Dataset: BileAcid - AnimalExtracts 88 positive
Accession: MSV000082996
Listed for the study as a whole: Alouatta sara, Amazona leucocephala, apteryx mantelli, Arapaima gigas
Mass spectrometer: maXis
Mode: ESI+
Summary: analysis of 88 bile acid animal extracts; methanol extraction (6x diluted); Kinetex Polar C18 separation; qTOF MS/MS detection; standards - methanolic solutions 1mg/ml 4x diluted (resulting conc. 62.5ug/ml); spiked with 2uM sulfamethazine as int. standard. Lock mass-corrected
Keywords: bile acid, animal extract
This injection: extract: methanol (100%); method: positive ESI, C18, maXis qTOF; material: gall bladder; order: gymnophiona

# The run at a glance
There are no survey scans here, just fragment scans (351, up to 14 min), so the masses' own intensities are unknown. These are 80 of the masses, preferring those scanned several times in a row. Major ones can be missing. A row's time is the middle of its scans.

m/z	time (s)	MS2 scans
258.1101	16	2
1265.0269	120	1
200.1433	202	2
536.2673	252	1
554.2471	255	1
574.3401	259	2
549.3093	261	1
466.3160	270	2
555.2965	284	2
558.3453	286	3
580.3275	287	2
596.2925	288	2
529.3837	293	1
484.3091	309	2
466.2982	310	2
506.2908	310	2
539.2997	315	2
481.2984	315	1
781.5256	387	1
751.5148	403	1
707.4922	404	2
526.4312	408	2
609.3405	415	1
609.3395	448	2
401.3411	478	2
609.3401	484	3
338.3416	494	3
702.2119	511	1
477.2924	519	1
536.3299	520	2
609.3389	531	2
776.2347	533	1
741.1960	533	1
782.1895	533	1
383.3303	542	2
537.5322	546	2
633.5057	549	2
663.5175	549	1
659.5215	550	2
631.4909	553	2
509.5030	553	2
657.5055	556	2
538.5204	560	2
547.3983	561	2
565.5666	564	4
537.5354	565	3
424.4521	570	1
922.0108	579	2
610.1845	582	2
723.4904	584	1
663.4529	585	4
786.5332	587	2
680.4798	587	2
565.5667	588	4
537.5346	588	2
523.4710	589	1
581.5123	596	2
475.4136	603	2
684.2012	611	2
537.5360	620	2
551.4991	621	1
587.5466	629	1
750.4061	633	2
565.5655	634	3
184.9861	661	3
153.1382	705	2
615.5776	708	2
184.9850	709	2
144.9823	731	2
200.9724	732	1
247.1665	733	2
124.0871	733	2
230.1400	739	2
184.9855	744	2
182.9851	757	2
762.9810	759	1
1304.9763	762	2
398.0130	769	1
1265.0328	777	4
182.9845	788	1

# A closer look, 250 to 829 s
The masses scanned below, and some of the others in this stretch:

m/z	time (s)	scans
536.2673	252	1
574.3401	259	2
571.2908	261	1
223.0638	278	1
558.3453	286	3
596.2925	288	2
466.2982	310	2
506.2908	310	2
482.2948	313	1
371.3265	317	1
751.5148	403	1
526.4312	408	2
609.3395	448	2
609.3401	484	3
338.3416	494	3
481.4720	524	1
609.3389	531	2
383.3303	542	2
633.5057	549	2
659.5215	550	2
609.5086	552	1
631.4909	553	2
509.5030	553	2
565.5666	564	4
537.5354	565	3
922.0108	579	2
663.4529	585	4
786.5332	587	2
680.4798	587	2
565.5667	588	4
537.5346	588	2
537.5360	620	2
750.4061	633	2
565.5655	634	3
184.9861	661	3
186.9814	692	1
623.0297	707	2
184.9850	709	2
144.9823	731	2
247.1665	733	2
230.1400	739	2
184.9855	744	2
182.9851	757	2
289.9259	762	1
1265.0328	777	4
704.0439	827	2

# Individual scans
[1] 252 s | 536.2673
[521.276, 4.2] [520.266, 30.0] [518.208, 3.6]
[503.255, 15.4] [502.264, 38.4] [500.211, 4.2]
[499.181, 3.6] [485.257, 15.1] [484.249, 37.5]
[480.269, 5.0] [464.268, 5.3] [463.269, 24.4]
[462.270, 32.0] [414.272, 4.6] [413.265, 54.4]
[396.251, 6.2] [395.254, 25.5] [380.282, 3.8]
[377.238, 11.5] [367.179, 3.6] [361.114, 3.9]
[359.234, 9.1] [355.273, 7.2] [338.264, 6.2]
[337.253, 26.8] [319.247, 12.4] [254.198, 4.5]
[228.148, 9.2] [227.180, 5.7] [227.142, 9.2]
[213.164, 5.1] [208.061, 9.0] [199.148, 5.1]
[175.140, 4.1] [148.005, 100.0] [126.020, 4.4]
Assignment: [M+Na]+ of C26H43NO7S; a weak lead is CC(CCC(=O)NCCS(=O)(=O)O)C1CCC2C3C(O)CC4CC(O)CCC4(C)C3CC(=O)C12C or something close to it.
Fragment ions:
148.005 C2H7NNaO3S+
199.148 C15H19+
208.061 C10H10NO4+
213.164 C16H21+
227.142 C16H19O+
227.180 C17H23+
319.247 C17H35O5+
377.238 C22H35NO2S+•
395.254 C24H36NaO3+
396.251 C23H35NNaO3+
413.265 C24H38NaO4+
463.269 C26H39O7+
464.268 C22H42NO7S+
485.257 C25H41O7S+

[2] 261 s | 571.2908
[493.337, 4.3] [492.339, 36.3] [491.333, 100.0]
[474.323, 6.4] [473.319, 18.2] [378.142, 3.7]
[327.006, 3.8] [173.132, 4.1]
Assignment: C27H48NaO9S+; most likely C27H48O9S as [M+Na]+. No structure assigned. Class: Steroids and steroid derivatives. This scan alone may not settle the call.
Fragment ions:
173.132 C13H17+
491.333 C27H48NaO6+
Structure candidates for C27H48O9S [M+Na]+, most likely first:
5beta-scymnol sulfate, CC(CCC(O)C(CO)COS(=O)(=O)O)C1CCC2C3C(O)CC4CC(O)CCC4(C)C3CC(O)C12C, p=0.12
none of these, p=0.88

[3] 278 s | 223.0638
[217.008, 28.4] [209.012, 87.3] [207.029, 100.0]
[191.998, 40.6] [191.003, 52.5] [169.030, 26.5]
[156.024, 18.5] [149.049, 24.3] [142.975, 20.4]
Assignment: Reads as metal adduct ion.

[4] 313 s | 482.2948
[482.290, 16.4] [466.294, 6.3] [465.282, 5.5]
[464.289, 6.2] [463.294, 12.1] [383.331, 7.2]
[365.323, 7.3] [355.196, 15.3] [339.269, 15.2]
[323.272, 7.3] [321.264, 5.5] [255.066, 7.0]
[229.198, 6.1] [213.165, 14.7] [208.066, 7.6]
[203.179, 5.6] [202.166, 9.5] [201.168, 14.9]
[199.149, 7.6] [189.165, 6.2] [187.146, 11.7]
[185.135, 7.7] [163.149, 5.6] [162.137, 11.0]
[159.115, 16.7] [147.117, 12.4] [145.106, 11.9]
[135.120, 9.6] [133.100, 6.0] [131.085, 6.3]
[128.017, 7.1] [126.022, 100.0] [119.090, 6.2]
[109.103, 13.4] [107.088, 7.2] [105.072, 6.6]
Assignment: By mass alone: 147.117 C11H15+, 131.085 C10H11+. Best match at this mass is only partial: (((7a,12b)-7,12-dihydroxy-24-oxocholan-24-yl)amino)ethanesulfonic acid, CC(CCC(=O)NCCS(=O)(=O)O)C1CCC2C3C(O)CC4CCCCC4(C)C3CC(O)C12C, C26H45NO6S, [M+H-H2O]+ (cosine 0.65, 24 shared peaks).

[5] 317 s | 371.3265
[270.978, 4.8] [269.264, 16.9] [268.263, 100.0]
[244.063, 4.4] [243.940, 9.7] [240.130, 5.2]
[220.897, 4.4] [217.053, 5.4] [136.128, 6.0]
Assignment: Ion formula probably C21H43N2O3+.
Fragment ions:
268.263 C17H34NO+

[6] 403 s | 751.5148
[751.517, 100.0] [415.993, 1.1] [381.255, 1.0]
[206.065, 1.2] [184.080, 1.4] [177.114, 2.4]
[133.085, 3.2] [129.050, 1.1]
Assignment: Ion formula probably C37H76NaO13+. Another ion of the same compound would help confirm this.

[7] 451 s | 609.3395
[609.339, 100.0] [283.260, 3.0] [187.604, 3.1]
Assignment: Ion formula probably C34H50NaO8+. This scan alone may not settle the call.

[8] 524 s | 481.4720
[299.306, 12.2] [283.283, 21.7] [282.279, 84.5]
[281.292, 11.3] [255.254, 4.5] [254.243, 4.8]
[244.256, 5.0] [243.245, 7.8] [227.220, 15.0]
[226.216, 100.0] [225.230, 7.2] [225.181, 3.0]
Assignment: Formula candidates: C30H61N2O2+, score 0.35.

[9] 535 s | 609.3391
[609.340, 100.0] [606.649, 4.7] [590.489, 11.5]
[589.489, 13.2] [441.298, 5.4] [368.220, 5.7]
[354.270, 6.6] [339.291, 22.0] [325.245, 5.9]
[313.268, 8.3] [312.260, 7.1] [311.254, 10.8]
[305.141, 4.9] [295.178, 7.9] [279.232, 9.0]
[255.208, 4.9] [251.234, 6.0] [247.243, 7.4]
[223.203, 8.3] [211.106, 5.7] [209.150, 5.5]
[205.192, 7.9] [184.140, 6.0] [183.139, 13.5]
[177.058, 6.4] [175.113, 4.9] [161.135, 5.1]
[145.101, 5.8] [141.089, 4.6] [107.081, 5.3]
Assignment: By mass alone: 145.101 C11H13+, 107.081 C3H11N2O2+.

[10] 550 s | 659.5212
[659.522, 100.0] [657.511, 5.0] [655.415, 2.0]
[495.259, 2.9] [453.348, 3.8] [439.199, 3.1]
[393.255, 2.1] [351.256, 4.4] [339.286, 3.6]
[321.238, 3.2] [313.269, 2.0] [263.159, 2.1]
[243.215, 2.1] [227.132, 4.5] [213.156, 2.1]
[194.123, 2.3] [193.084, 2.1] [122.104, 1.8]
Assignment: Ion formula probably C39H72NaO6+. This scan alone may not settle the call.

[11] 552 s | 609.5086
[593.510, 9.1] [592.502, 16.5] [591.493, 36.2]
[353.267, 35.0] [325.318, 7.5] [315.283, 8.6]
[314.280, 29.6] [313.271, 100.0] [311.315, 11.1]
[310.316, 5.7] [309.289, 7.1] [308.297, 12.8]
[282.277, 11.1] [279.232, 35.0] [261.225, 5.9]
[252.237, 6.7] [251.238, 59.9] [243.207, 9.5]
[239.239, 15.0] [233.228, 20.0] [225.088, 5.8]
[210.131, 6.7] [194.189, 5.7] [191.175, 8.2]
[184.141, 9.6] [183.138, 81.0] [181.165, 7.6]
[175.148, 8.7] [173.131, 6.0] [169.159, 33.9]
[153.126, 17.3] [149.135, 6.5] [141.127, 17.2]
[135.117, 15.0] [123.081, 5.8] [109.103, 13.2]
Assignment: Ion formula probably C37H69O6+. Another ion of the same compound would help confirm this.
Fragment ions:
123.081 C8H11O+
135.117 C10H15+
141.127 C9H17O+
153.126 C10H17O+
169.159 C11H21O+
175.148 C13H19+
183.138 C11H19O2+
251.238 C17H31O+
279.232 C18H31O2+
353.267 C21H37O4+

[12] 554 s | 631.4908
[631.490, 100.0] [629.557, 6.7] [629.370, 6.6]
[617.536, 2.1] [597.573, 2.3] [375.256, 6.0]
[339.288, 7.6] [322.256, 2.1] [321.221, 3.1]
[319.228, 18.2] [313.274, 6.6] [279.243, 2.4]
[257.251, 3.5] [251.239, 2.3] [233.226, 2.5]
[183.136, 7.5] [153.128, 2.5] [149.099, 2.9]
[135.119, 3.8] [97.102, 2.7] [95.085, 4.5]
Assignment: Ion formula probably C37H68NaO6+.

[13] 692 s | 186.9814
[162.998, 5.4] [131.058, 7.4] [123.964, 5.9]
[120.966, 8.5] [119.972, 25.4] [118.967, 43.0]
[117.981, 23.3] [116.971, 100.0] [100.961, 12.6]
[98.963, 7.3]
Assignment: Reads as inorganic or metal-containing ion.

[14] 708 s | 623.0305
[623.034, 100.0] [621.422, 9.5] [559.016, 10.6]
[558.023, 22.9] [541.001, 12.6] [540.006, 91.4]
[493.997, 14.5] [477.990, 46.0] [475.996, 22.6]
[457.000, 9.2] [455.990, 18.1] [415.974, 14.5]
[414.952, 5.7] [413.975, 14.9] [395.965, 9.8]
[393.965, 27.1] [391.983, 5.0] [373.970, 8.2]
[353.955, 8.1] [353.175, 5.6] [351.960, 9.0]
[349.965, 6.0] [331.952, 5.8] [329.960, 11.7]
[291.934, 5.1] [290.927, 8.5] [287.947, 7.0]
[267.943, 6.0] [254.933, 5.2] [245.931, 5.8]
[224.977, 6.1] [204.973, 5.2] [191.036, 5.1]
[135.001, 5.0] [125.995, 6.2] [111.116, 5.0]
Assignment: Losses from the precursor: CH2O2 + H2O to 559.016. By mass alone: 111.116 C8H15+.

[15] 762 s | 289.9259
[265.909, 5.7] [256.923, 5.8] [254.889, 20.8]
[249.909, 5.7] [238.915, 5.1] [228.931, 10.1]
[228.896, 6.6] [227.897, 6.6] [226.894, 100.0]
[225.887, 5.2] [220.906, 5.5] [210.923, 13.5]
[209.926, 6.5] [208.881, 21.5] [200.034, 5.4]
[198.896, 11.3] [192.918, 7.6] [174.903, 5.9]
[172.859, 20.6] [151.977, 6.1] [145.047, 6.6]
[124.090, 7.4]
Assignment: Reads as inorganic or metal-containing ion.

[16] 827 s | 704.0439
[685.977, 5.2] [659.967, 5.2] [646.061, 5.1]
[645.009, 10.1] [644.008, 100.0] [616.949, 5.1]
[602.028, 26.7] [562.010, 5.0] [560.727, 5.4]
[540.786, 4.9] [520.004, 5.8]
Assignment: Unknown.

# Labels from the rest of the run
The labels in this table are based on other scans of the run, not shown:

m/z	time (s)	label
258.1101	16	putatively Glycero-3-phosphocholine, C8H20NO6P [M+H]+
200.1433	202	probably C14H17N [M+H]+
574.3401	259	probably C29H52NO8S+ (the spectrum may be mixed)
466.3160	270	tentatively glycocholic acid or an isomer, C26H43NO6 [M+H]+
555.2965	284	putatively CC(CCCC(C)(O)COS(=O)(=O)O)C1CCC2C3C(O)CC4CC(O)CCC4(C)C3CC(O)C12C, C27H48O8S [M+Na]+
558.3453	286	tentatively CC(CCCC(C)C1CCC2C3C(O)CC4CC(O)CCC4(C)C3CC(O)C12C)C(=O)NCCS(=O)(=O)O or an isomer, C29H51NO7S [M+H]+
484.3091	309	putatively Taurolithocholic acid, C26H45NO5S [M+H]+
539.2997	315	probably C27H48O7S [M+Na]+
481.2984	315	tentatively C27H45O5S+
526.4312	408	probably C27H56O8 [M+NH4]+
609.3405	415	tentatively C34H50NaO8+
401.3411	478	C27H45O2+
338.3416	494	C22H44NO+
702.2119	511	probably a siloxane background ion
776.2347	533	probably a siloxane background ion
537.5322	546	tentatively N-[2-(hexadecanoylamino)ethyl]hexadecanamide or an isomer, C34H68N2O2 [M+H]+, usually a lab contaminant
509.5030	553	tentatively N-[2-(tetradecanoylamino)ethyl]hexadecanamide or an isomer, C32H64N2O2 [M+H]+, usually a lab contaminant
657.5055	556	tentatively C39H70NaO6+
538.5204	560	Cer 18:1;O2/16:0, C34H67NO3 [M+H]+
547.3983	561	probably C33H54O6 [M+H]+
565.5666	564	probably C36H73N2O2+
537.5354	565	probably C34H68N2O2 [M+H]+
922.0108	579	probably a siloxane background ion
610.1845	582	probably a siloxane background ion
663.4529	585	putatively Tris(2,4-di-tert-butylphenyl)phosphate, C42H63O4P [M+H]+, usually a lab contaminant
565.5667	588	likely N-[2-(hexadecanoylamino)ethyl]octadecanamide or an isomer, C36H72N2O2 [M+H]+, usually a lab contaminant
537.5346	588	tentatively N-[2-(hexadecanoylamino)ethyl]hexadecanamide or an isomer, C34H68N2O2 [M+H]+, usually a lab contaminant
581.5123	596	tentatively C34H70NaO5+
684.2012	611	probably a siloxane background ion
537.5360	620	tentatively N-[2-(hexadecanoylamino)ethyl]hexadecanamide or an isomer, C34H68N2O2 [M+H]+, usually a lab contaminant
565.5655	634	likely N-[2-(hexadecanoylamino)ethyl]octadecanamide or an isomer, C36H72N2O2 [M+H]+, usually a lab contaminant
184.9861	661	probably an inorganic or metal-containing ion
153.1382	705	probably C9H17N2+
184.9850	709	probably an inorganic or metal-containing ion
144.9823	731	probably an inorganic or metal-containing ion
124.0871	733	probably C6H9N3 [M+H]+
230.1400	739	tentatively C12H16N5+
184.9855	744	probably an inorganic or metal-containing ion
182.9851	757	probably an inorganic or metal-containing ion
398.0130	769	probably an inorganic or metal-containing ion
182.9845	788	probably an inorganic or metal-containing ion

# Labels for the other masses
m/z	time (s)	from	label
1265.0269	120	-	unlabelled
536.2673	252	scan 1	tentatively CC(CCC(=O)NCCS(=O)(=O)O)C1CCC2C3C(O)CC4CC(O)CCC4(C)C3CC(=O)C12C or an isomer, C26H43NO7S [M+Na]+
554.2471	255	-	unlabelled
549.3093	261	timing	probably [M+H]+ of the molecule that gives 571.2908 (C27H48O9S)
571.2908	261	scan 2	probably C27H48O9S [M+Na]+
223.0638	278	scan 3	probably a metal adduct ion
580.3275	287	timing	probably [M+Na]+ of the molecule that gives 558.3453 (C29H51NO7S)
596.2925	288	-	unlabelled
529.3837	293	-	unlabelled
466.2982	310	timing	probably [M+H-H2O]+ of the molecule that gives 484.3091 (putatively Taurolithocholic acid)
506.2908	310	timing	probably [M+Na]+ of the molecule that gives 484.3091 (putatively Taurolithocholic acid)
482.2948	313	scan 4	unlabelled
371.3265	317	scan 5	tentatively C21H43N2O3+
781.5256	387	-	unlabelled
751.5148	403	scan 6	tentatively C37H76NaO13+
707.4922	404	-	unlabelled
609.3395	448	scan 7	tentatively C34H50NaO8+
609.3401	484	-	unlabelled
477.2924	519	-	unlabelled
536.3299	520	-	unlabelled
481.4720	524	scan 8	unlabelled
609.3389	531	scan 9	unlabelled
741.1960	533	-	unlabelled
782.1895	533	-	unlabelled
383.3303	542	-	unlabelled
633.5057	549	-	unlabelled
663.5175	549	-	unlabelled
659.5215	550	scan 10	tentatively C39H72NaO6+
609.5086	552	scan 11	tentatively C37H69O6+
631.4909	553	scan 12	tentatively C37H68NaO6+
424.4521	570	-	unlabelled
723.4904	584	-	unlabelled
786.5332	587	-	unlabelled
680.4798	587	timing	probably [M+NH4]+ of the molecule that gives 663.4529 (putatively Tris(2,4-di-tert-butylphenyl)phosphate), usually a lab contaminant
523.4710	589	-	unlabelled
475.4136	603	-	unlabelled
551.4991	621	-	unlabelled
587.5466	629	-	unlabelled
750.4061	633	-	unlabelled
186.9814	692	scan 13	probably an inorganic or metal-containing ion
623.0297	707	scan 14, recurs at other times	unlabelled (perhaps background, or a peak's tail)
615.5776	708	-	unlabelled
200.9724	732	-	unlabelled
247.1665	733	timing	probably [2M+H]+ of the molecule that gives 124.0871 (C6H9N3)
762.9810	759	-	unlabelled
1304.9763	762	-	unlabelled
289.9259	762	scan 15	probably an inorganic or metal-containing ion
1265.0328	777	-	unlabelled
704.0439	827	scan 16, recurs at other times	unlabelled (perhaps background, or a peak's tail)

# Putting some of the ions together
- At 261 s, 2 masses probably come from one molecule, C27H48O9S: 571.2908 [M+Na]+ and 549.3093 [M+H]+.
- At 286 s, 2 masses probably come from one molecule, tentatively CC(CCCC(C)C1CCC2C3C(O)CC4CC(O)CCC4(C)C3CC(O)C12C)C(=O)NCCS(=O)(=O)O or an isomer (C29H51NO7S): 558.3453 [M+H]+ and 580.3275 [M+Na]+.
- At 309 s, 3 masses probably come from one molecule, putatively Taurolithocholic acid (C26H45NO5S): 484.3091 [M+H]+, 506.2908 [M+Na]+ and 466.2982 [M+H-H2O]+.
- At 585 s, 2 masses probably come from one molecule, putatively Tris(2,4-di-tert-butylphenyl)phosphate (C42H63O4P), usually a lab contaminant: 663.4529 [M+H]+ and 680.4798 [M+NH4]+.
- At 733 s, 2 masses probably come from one molecule, C6H9N3: 124.0871 [M+H]+ and 247.1665 [2M+H]+.